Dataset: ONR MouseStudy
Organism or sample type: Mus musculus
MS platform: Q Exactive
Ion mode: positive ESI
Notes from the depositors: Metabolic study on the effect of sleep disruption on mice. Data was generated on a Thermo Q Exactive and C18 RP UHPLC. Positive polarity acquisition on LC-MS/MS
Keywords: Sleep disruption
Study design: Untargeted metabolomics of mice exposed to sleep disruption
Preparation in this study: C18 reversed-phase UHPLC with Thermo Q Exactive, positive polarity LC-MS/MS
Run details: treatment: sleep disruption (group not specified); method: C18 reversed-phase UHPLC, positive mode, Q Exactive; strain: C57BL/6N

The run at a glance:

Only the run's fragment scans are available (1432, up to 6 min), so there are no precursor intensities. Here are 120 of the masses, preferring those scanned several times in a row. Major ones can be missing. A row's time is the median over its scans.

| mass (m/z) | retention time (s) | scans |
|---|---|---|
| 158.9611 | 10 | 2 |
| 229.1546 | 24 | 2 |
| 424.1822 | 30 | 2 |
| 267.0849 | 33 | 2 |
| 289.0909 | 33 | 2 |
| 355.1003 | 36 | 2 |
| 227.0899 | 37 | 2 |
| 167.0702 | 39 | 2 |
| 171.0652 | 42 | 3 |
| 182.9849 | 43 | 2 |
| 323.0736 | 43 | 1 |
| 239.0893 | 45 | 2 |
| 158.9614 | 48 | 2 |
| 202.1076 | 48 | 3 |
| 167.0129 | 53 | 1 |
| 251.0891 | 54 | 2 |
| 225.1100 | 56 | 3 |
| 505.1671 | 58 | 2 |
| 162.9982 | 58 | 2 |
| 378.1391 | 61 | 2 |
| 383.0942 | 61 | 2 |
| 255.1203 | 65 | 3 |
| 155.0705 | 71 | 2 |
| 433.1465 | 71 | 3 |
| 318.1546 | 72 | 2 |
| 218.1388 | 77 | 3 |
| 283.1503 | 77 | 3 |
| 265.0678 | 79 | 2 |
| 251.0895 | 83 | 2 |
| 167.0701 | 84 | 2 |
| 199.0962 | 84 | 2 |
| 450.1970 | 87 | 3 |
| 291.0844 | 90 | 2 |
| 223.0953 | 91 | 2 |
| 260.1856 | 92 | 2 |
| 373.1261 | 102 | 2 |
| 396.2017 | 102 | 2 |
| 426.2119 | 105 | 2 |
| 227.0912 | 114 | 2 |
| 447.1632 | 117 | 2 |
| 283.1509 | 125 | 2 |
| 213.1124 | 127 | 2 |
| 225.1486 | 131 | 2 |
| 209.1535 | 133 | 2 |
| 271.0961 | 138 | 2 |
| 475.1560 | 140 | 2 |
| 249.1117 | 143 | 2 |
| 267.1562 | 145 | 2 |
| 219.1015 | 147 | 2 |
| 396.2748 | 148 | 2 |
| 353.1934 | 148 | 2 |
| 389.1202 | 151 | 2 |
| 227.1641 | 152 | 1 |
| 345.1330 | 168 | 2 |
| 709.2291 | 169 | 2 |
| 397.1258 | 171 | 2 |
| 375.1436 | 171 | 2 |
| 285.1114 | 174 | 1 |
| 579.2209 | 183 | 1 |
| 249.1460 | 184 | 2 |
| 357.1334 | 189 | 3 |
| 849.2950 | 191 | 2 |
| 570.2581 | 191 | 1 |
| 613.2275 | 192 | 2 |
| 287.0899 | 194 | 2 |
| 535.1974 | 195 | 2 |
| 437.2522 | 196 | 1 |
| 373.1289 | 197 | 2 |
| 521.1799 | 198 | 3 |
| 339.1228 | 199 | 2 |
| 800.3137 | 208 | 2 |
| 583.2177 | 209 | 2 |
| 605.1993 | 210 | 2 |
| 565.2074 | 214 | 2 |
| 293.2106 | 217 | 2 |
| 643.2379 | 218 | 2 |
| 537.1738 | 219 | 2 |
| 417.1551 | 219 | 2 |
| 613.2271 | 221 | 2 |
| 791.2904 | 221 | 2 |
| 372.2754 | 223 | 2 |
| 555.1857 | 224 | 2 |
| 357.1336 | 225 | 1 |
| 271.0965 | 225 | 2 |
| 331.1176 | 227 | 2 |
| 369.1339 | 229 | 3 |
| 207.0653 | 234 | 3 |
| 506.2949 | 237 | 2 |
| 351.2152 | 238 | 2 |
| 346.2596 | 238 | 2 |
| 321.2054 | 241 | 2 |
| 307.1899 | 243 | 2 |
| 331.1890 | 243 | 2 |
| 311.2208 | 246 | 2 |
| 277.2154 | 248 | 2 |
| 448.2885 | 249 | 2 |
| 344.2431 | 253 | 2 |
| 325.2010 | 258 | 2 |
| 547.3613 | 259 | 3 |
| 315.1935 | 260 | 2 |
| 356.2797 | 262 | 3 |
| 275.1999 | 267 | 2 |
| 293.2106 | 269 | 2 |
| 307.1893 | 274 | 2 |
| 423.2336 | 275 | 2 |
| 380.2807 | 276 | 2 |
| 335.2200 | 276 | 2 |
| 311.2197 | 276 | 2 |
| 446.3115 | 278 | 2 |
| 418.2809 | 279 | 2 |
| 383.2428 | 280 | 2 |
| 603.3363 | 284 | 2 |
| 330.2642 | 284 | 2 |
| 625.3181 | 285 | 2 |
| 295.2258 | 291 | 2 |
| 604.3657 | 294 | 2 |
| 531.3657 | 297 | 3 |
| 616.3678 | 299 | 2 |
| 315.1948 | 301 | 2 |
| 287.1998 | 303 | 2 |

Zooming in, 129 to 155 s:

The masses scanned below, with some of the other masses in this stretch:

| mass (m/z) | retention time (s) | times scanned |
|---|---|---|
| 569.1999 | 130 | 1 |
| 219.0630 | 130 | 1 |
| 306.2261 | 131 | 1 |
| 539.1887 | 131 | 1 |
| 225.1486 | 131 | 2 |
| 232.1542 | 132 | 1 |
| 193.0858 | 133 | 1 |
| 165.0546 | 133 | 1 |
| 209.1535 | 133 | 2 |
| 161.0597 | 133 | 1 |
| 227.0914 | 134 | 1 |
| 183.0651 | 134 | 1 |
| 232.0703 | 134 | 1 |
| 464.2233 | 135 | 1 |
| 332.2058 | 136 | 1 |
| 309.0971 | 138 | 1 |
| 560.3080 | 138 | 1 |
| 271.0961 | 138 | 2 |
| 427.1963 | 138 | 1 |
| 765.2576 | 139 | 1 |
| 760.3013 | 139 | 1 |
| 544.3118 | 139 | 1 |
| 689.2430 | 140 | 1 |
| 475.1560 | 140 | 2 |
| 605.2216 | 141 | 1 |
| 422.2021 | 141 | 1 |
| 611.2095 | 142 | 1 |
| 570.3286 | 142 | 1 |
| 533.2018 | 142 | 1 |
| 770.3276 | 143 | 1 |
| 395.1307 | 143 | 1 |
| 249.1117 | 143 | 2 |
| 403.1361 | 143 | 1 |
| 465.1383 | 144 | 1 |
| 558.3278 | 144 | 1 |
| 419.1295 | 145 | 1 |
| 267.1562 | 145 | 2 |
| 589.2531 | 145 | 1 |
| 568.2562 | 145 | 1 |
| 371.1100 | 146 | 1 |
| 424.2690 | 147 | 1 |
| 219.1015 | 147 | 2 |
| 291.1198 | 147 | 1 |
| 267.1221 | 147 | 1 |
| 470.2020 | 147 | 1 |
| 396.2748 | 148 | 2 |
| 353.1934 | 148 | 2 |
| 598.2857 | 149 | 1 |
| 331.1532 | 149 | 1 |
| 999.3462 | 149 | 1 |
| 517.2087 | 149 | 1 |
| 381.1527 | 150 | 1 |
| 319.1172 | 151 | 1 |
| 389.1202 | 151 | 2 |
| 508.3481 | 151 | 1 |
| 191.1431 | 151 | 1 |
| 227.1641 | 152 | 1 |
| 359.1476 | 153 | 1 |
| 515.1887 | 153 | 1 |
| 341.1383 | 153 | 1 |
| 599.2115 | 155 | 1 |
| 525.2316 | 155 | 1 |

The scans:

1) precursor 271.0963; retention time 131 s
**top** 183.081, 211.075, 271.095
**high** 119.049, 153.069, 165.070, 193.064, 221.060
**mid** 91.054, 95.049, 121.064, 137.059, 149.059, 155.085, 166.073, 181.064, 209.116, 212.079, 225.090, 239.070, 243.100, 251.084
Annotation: Composition C16H15O4+; not identified further. Confidence 1.00. Class: Stilbenes.
Fragment ions: 91.054 C7H7+; 95.049 C6H7O+; 119.049 C8H7O+; 121.064 C8H9O+; 137.059 C8H9O2+; 149.059 C9H9O2+; 153.069 C12H9+; 155.085 C12H11+; 165.070 C13H9+; 181.064 C13H9O+ loss of C3H6O3; 183.081 C13H11O+ loss of C3H4O3; 193.064 C14H9O+ loss of C2H6O3; 211.075 C14H11O2+ loss of C2H4O2; 221.060 C15H9O2+; 225.090 C15H13O2+ loss of CH2O2; 239.070 C15H11O3+ loss of CH4O; 271.095 C16H15O4+ precursor

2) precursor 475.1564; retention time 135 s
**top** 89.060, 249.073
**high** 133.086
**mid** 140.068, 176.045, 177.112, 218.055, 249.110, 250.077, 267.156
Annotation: Composition C22H28NaO10+; not identified further. A better scan would help confirm this. Confidence 0.92.
Fragment ions: 89.060 C4H9O2+; 133.086 C6H13O3+; 176.045 C8H9NaO3+•; 177.112 C8H17O4+; 249.073 C11H14NaO5+; 249.110 C12H18NaO4+

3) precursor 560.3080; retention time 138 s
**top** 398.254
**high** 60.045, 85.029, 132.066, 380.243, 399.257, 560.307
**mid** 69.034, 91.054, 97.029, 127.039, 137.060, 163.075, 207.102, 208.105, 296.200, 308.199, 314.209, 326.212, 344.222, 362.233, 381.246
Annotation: Likely formula C27H45NO11 ([M+H]+, ion C27H46NO11+). Confidence 0.97.
Fragment ions: 60.045 C2H6NO+; 69.034 C4H5O+; 85.029 C4H5O2+; 91.054 C7H7+; 97.029 C5H5O2+; 127.039 C6H7O3+; 132.066 C5H10NO3+; 137.060 C8H9O2+; 163.075 C10H11O2+; 207.102 C12H15O3+; 296.200 C20H26NO+; 362.233 C21H32NO4+; 380.243 C21H34NO5+; 398.254 C21H36NO6+; 560.307 C27H46NO11+ precursor

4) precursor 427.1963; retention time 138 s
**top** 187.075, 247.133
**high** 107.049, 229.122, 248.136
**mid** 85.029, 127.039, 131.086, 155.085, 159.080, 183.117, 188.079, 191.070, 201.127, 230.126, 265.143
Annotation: Likely formula C21H30O9 ([M+H]+, ion C21H31O9+). Confidence 0.96.
Fragment ions: 85.029 C4H5O2+; 107.049 C7H7O+; 127.039 C6H7O3+; 131.086 C10H11+; 155.085 C12H11+; 159.080 C11H11O+; 183.117 C14H15+; 187.075 C12H11O2+; 191.070 C11H11O3+; 201.127 C14H17O+; 229.122 C15H17O2+; 247.133 C15H19O3+; 265.143 C15H21O4+

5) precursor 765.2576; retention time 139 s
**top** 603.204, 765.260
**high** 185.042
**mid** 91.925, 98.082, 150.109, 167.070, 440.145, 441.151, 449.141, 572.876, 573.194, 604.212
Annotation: Formula C34H46O18, ion [M+Na]+. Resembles Eleutheroside E (COc1cc(C2OCC3C(c4cc(OC)c(OC5OC(CO)C(O)C(O)C5O)c(OC)c4)OCC23)cc(OC)c1OC1OC(CO)C(O)C(O)C1O) but not peak for peak; possibly an isomer. Class: Lignans, neolignans and related compounds / Lignan glycosides.
Fragment ions: 185.042 C6H10NaO5+; 441.151 C22H26NaO8+; 449.141 C20H26NaO10+; 603.204 C28H36NaO13+; 765.260 C34H46NaO18+ precursor

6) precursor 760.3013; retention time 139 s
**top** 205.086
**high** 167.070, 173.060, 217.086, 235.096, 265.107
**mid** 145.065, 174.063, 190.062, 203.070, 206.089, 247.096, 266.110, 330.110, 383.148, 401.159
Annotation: Comes out with scan 5, and together they fit one molecule, C34H46O18, as [M+Na]+ there and [M+NH4]+ here. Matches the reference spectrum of Eleutheroside E. Formula C34H46O18, ion [M+NH4]+, structure COc1cc(C2OCC3C(c4cc(OC)c(OC5OC(CO)C(O)C(O)C5O)c(OC)c4)OCC23)cc(OC)c1OC1OC(CO)C(O)C(O)C1O. A positional isomer or stereoisomer could give the same spectrum. Compound class: Lignans, neolignans and related compounds / Lignan glycosides.
Fragment ions: 145.065 C10H9O+; 167.070 C9H11O3+; 173.060 C11H9O2+; 190.062 C11H10O3+•; 203.070 C12H11O3+; 205.086 C12H13O3+; 217.086 C13H13O3+; 235.096 C13H15O4+; 247.096 C14H15O4+; 265.107 C14H17O5+; 383.148 C22H23O6+; 401.159 C22H25O7+

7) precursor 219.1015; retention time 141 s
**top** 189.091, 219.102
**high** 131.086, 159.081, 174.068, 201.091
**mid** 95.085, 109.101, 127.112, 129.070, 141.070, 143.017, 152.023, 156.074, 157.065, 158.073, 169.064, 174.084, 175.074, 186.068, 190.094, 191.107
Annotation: Composition C13H15O3+; not identified further. Confidence 1.00.
Fragment ions: 95.085 C7H11+; 129.070 C10H9+ loss of C3H6O3; 131.086 C10H11+ loss of C3H4O3; 141.070 C11H9+ loss of C2H6O3; 157.065 C11H9O+ loss of C2H6O2; 159.081 C11H11O+ loss of C2H4O2; 169.064 C12H9O+; 174.068 C11H10O2+•; 189.091 C12H13O2+ loss of CH2O; 191.107 C12H15O2+ loss of CO; 201.091 C13H13O2+ loss of H2O; 219.102 C13H15O3+ precursor

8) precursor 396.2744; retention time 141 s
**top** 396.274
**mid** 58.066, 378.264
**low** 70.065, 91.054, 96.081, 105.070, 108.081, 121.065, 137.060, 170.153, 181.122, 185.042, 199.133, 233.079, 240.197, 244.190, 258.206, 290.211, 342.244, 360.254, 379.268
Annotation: Composition C22H38NO5+; not identified further. Confidence 0.99.
Fragment ions: 58.066 C3H8N+; 70.065 C4H8N+; 91.054 C7H7+; 96.081 C6H10N+; 105.070 C8H9+; 108.081 C7H10N+; 121.065 C8H9O+; 137.060 C8H9O2+; 170.153 C10H20NO+; 181.122 C11H17O2+; 199.133 C11H19O3+; 240.197 C14H26NO2+; 244.190 C13H26NO3+; 258.206 C14H28NO3+; 290.211 C18H28NO2+; 342.244 C22H32NO2+ loss of 3 H2O; 360.254 C22H34NO3+ loss of 2 H2O; 378.264 C22H36NO4+ loss of H2O; 396.274 C22H38NO5+ precursor

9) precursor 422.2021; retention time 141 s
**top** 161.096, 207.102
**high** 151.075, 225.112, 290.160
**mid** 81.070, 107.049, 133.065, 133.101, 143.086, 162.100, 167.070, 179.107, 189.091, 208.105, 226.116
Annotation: Likely formula C18H28O10 ([M+NH4]+, ion C18H32NO10+). Confidence 0.98.
Fragment ions: 81.070 C6H9+; 107.049 C7H7O+; 133.065 C9H9O+; 133.101 C10H13+; 143.086 C11H11+; 151.075 C9H11O2+; 161.096 C11H13O+; 167.070 C9H11O3+; 179.107 C11H15O2+; 189.091 C12H13O2+; 207.102 C12H15O3+; 225.112 C12H17O4+; 290.160 C13H24NO6+

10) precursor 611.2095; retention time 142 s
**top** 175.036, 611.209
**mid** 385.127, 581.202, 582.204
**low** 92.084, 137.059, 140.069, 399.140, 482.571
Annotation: Likely formula C30H36O12 ([M+Na]+, ion C30H36NaO12+). Confidence 0.97.
Fragment ions: 137.059 C8H9O2+; 175.036 C8H8NaO3+; 399.140 C20H24NaO7+; 581.202 C29H34NaO11+ loss of CH2O; 611.209 C30H36NaO12+ precursor

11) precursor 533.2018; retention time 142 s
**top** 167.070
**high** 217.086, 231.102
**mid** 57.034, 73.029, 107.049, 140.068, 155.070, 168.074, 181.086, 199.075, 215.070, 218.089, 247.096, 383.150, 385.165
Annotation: Composition C27H33O11+; not identified further. Confidence 0.99.
Fragment ions: 57.034 C3H5O+; 73.029 C3H5O2+; 107.049 C7H7O+; 155.070 C8H11O3+; 167.070 C9H11O3+; 181.086 C10H13O3+; 199.075 C13H11O2+; 215.070 C13H11O3+; 217.086 C13H13O3+; 231.102 C14H15O3+; 247.096 C14H15O4+; 383.150 C22H23O6+; 385.165 C22H25O6+

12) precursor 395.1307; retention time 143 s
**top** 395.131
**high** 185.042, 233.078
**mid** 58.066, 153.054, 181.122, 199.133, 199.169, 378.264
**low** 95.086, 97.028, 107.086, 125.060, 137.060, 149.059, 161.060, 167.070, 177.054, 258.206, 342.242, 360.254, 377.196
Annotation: Likely formula C17H24O9 ([M+Na]+, ion C17H24NaO9+). Confidence 0.98.
Fragment ions: 95.086 C7H11+; 97.028 C5H5O2+; 107.086 C8H11+; 125.060 C7H9O2+; 137.060 C8H9O2+; 149.059 C9H9O2+; 153.054 C8H9O3+; 161.060 C10H9O2+; 167.070 C9H11O3+; 177.054 C10H9O3+; 181.122 C11H17O2+; 185.042 C6H10NaO5+; 199.133 C11H19O3+; 233.078 C11H14NaO4+; 395.131 C17H24NaO9+ precursor
Ranked candidates for C17H24O9 [M+Na]+: Syringin, COc1cc(C=CCO)cc(OC)c1OC1OC(CO)C(O)C(O)C1O, p=0.10; other, p=0.90

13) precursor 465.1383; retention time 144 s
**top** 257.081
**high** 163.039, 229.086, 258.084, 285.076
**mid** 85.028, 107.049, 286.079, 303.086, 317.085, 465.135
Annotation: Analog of Hovetrichoside C (O=C1c2c(OC3OC(CO)C(O)C(O)C3O)cc(O)cc2OC1(O)Cc1ccc(O)cc1); mass difference +14.0157, +CH2. That gives C22H24O11 ([M+H]+). Likely change: one more CH2 (methylated form or homolog). The scaffold is a hypothesis.
Fragment ions: 85.028 C4H5O2+; 107.049 C7H7O+; 163.039 C9H7O3+; 229.086 C14H13O3+; 257.081 C15H13O4+; 285.076 C16H13O5+; 303.086 C16H15O6+; 465.135 C22H25O11+ precursor

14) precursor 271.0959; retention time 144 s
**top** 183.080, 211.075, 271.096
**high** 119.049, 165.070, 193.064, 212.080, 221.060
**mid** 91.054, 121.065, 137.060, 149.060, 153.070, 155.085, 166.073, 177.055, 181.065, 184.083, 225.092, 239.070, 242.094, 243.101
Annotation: Composition C16H15O4+; not identified further. Confidence 1.00. Class: Stilbenes.
Fragment ions: 91.054 C7H7+; 119.049 C8H7O+; 121.065 C8H9O+; 137.060 C8H9O2+; 149.060 C9H9O2+; 153.070 C12H9+; 155.085 C12H11+; 165.070 C13H9+; 177.055 C10H9O3+ loss of C6H6O; 181.065 C13H9O+ loss of C3H6O3; 183.080 C13H11O+ loss of C3H4O3; 193.064 C14H9O+ loss of C2H6O3; 211.075 C14H11O2+ loss of C2H4O2; 221.060 C15H9O2+; 225.092 C15H13O2+ loss of CH2O2; 239.070 C15H11O3+ loss of CH4O; 243.101 C15H15O3+ loss of CO; 271.096 C16H15O4+ precursor

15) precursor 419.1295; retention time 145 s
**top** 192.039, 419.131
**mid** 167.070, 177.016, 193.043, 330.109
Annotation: Likely formula C19H24O9 ([M+Na]+, ion C19H24NaO9+). Confidence 0.94.
Fragment ions: 167.070 C9H11O3+; 177.016 C7H6NaO4+; 192.039 C8H9NaO4+•; 419.131 C19H24NaO9+ precursor
Ranked candidates for C19H24O9 [M+Na]+: COc1cc(C(O)C(CO)Oc2c(OC)cc(O)cc2OC)cc(OC)c1O (in silico), p=0.21; other, p=0.79

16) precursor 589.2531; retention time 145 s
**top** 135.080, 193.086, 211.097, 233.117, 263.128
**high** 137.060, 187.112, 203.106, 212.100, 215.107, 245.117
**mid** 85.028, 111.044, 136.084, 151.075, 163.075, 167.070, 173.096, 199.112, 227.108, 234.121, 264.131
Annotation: Likely formula C27H40O14 ([M+H]+, ion C27H41O14+). Confidence 0.94. Class: Prenol lipids.
Fragment ions: 85.028 C4H5O2+; 111.044 C6H7O2+; 135.080 C9H11O+; 137.060 C8H9O2+; 151.075 C9H11O2+; 163.075 C10H11O2+; 167.070 C9H11O3+; 173.096 C12H13O+; 187.112 C13H15O+; 193.086 C11H13O3+; 199.112 C14H15O+; 203.106 C13H15O2+; 211.097 C11H15O4+; 215.107 C14H15O2+; 233.117 C14H17O3+; 245.117 C15H17O3+; 263.128 C15H19O4+

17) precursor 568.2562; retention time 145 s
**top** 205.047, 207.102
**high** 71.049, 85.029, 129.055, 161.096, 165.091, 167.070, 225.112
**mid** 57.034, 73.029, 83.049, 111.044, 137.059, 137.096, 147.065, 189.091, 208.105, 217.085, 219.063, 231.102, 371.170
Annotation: Likely formula C24H38O14 ([M+NH4]+, ion C24H42NO14+). Confidence 0.98.
Fragment ions: 57.034 C3H5O+; 71.049 C4H7O+; 73.029 C3H5O2+; 83.049 C5H7O+; 85.029 C4H5O2+; 111.044 C6H7O2+; 129.055 C6H9O3+; 137.059 C8H9O2+; 137.096 C9H13O+; 147.065 C6H11O4+; 161.096 C11H13O+; 165.091 C10H13O2+; 167.070 C9H11O3+; 189.091 C12H13O2+; 207.102 C12H15O3+; 217.085 C13H13O3+; 225.112 C12H17O4+; 231.102 C14H15O3+; 371.170 C18H27O8+

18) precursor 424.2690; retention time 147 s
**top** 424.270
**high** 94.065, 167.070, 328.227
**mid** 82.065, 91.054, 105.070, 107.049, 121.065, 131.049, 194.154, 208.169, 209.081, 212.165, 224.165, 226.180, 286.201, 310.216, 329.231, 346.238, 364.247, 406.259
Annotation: Composition C23H38NO6+; not identified further. Confidence 1.00.
Fragment ions: 82.065 C5H8N+; 91.054 C7H7+; 94.065 C6H8N+; 105.070 C8H9+; 107.049 C7H7O+; 121.065 C8H9O+; 131.049 C9H7O+; 167.070 C9H11O3+; 194.154 C12H20NO+; 208.169 C13H22NO+; 209.081 C11H13O4+; 212.165 C12H22NO2+; 224.165 C13H22NO2+; 226.180 C13H24NO2+; 286.201 C15H28NO4+; 310.216 C21H28NO+; 328.227 C21H30NO2+; 346.238 C21H32NO3+ loss of C2H6O3; 364.247 C21H34NO4+ loss of C2H4O2; 406.259 C23H36NO5+ loss of H2O; 424.270 C23H38NO6+ precursor

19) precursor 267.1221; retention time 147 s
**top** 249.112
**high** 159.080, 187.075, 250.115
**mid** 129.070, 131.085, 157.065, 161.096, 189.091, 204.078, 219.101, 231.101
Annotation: Likely formula C14H18O5 ([M+H]+, ion C14H19O5+). Confidence 0.94.
Fragment ions: 129.070 C10H9+; 131.085 C10H11+; 157.065 C11H9O+; 159.080 C11H11O+; 161.096 C11H13O+; 187.075 C12H11O2+; 189.091 C12H13O2+ loss of C2H6O3; 219.101 C13H15O3+ loss of CH4O2; 231.101 C14H15O3+ loss of 2 H2O; 249.112 C14H17O4+ loss of H2O

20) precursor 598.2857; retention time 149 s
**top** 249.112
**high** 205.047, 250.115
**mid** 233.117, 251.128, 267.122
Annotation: Likely formula C29H40O12 ([M+NH4]+, ion C29H44NO12+). Confidence 0.97. Class: Lignan glycosides.
Fragment ions: 233.117 C14H17O3+; 249.112 C14H17O4+; 251.128 C14H19O4+; 267.122 C14H19O5+

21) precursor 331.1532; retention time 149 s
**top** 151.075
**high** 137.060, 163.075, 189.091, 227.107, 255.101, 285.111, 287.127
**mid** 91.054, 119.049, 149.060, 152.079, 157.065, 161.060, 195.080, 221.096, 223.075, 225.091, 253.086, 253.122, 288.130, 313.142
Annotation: Composition C19H23O5+; not identified further. Confidence 1.00.
Fragment ions: 91.054 C7H7+; 119.049 C8H7O+; 137.060 C8H9O2+; 149.060 C9H9O2+; 151.075 C9H11O2+; 157.065 C11H9O+; 161.060 C10H9O2+; 163.075 C10H11O2+; 189.091 C12H13O2+; 195.080 C14H11O+; 221.096 C16H13O+; 225.091 C15H13O2+; 227.107 C15H15O2+; 253.086 C16H13O3+; 253.122 C17H17O2+ loss of C2H6O3; 255.101 C16H15O3+ loss of C3H8O2; 285.111 C17H17O4+ loss of C2H6O; 287.127 C17H19O4+ loss of C2H4O; 313.142 C19H21O4+ loss of H2O

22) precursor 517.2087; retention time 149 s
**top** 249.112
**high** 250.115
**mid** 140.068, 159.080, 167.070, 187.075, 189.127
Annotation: Best ion formula, uncertain: C27H33O10+. Confidence 0.63.
Fragment ions: 159.080 C11H11O+; 167.070 C9H11O3+; 187.075 C12H11O2+; 189.127 C13H17O+; 249.112 C14H17O4+

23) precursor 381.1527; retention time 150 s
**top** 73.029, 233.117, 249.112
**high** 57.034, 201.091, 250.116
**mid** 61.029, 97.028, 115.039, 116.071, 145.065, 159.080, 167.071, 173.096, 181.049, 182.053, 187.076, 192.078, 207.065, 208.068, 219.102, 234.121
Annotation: Composition C19H25O8+; not identified further. Confidence 0.99.
Fragment ions: 57.034 C3H5O+; 61.029 C2H5O2+; 73.029 C3H5O2+; 97.028 C5H5O2+; 115.039 C5H7O3+; 145.065 C10H9O+; 159.080 C11H11O+; 167.071 C9H11O3+; 173.096 C12H13O+; 181.049 C9H9O4+; 187.076 C12H11O2+; 201.091 C13H13O2+; 207.065 C11H11O4+; 219.102 C13H15O3+; 233.117 C14H17O3+; 249.112 C14H17O4+

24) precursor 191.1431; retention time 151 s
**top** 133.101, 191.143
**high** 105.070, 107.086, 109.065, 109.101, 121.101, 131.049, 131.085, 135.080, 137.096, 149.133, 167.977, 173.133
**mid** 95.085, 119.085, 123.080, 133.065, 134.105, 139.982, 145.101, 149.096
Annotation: Composition C13H19O+; not identified further. Confidence 1.00.
Fragment ions: 95.085 C7H11+ loss of C6H8O; 105.070 C8H9+ loss of C5H10O; 107.086 C8H11+ loss of C5H8O; 109.065 C7H9O+ loss of C6H10; 109.101 C8H13+ loss of C5H6O; 119.085 C9H11+ loss of C4H8O; 121.101 C9H13+ loss of C4H6O; 123.080 C8H11O+ loss of C5H8; 131.085 C10H11+ loss of C3H8O; 133.065 C9H9O+ loss of C4H10; 133.101 C10H13+ loss of C3H6O; 135.080 C9H11O+ loss of C4H8; 137.096 C9H13O+ loss of C4H6; 145.101 C11H13+ loss of C2H6O; 149.096 C10H13O+ loss of C3H6; 149.133 C11H17+ loss of C2H2O; 173.133 C13H17+ loss of H2O; 191.143 C13H19O+ precursor

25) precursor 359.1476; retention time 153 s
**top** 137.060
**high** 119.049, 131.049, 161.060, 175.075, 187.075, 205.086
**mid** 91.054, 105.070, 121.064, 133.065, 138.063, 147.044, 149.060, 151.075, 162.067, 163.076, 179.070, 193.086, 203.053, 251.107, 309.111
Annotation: Tentatively COc1cc(C(O)C(CO)Oc2ccc(C=CCO)cc2OC)ccc1O (C20H24O7, [M+H-H2O]+). Confidence 0.58.
Fragment ions: 91.054 C7H7+; 105.070 C8H9+; 119.049 C8H7O+; 121.064 C8H9O+; 131.049 C9H7O+; 133.065 C9H9O+; 137.060 C8H9O2+; 147.044 C9H7O2+; 149.060 C9H9O2+; 151.075 C9H11O2+; 161.060 C10H9O2+; 163.076 C10H11O2+; 175.075 C11H11O2+; 179.070 C10H11O3+; 187.075 C12H11O2+; 193.086 C11H13O3+; 205.086 C12H13O3+; 251.107 C17H15O2+; 309.111 C19H17O4+
Ranked candidates for C20H24O7 [M+H-H2O]+: COc1cc(C(O)C(CO)Oc2ccc(C=CCO)cc2OC)ccc1O, p=0.58; other, p=0.42

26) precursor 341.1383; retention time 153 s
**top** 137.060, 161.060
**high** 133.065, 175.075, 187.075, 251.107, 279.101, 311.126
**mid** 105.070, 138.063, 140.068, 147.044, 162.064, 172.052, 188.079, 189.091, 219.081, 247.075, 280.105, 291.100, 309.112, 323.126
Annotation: Appears at about the same time as scan 25, and the two masses fit one molecule, C20H24O7, as [M+H-H2O]+ there and [M+H-2H2O]+ here. The ion is then C20H21O5+.
Fragment ions: 105.070 C8H9+; 133.065 C9H9O+; 137.060 C8H9O2+; 147.044 C9H7O2+; 161.060 C10H9O2+; 175.075 C11H11O2+; 187.075 C12H11O2+; 189.091 C12H13O2+; 219.081 C16H11O+; 247.075 C17H11O2+; 251.107 C17H15O2+ loss of C3H6O3; 279.101 C18H15O3+ loss of C2H6O2; 291.100 C19H15O3+; 309.112 C19H17O4+ loss of CH4O; 311.126 C19H19O4+ loss of CH2O; 323.126 C20H19O4+ loss of H2O

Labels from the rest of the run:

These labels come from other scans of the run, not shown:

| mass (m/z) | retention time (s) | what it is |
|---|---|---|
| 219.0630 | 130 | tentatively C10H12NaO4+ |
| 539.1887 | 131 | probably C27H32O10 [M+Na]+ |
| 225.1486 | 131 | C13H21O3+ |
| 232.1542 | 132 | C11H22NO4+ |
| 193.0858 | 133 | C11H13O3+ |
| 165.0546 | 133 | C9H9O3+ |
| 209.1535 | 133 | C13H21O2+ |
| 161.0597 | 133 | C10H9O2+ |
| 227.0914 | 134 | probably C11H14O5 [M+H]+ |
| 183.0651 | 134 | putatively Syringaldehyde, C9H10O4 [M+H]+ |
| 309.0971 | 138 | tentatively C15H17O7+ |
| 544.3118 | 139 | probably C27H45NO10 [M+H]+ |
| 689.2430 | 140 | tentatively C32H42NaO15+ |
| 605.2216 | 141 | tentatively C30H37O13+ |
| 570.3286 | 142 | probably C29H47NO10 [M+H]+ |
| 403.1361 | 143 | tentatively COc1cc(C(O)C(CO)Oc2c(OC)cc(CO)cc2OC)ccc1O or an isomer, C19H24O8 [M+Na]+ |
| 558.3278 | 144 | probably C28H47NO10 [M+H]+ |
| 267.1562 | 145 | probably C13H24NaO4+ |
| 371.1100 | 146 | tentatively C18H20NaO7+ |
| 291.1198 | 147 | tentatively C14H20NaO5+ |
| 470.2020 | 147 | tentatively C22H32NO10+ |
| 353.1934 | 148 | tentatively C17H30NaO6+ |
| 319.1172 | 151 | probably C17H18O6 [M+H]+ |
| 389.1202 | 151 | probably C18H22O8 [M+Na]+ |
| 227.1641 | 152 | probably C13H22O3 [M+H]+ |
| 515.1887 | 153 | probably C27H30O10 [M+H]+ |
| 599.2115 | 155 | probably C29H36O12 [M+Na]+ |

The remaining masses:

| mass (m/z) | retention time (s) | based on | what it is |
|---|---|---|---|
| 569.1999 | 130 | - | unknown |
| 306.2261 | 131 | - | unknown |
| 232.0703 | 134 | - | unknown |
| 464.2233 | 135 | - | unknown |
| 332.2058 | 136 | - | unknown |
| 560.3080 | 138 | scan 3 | probably C27H45NO11 [M+H]+ |
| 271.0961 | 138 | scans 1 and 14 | C16H15O4+ |
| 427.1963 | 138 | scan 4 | probably C21H30O9 [M+H]+ |
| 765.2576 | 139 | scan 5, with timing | probably [M+Na]+ of the molecule that gives 760.3013 (putatively Eleutheroside E or an isomer) |
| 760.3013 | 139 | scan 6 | putatively Eleutheroside E or an isomer, C34H46O18 [M+NH4]+ |
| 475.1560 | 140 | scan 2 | probably C22H28NaO10+ |
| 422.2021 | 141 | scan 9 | probably C18H28O10 [M+NH4]+ |
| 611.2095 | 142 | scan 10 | probably C30H36O12 [M+Na]+ |
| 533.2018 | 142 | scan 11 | C27H33O11+ |
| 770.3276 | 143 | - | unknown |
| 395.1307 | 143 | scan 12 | probably C17H24O9 [M+Na]+ |
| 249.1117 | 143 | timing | probably [M+H-H2O]+ of the molecule that gives 267.1221 (C14H18O5) |
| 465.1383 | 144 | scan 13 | probably C22H24O11 [M+H]+ |
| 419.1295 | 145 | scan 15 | probably C19H24O9 [M+Na]+ |
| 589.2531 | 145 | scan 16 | probably C27H40O14 [M+H]+ |
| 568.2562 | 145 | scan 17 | probably C24H38O14 [M+NH4]+ |
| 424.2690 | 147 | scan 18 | C23H38NO6+ |
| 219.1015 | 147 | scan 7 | C13H15O3+ |
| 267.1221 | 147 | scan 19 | probably C14H18O5 [M+H]+ |
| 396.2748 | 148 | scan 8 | C22H38NO5+ |
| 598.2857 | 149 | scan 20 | probably C29H40O12 [M+NH4]+ |
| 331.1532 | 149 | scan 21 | C19H23O5+ |
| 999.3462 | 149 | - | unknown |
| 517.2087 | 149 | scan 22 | tentatively C27H33O10+ |
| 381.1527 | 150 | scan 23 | C19H25O8+ |
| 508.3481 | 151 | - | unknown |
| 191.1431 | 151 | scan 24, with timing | probably [M+H-2H2O]+ of the molecule that gives 227.1641 (C13H22O3) |
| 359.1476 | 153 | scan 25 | tentatively COc1cc(C(O)C(CO)Oc2ccc(C=CCO)cc2OC)ccc1O, C20H24O7 [M+H-H2O]+ |
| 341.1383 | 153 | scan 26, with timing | probably [M+H-2H2O]+ of the molecule that gives 359.1476 (tentatively COc1cc(C(O)C(CO)Oc2ccc(C=CCO)cc2OC)ccc1O) |
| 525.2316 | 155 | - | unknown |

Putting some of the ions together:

- At 139 s, 2 masses probably come from one molecule, putatively Eleutheroside E or an isomer (C34H46O18): 760.3013 [M+NH4]+ and 765.2576 [M+Na]+.
- At 147 s, 2 masses probably come from one molecule, C14H18O5: 267.1221 [M+H]+ and 249.1117 [M+H-H2O]+.
- At 152 s, 2 masses probably come from one molecule, C13H22O3: 227.1641 [M+H]+ and 191.1431 [M+H-2H2O]+.
- At 153 s, 2 masses probably come from one molecule, tentatively COc1cc(C(O)C(CO)Oc2ccc(C=CCO)cc2OC)ccc1O (C20H24O7): 359.1476 [M+H-H2O]+ and 341.1383 [M+H-2H2O]+.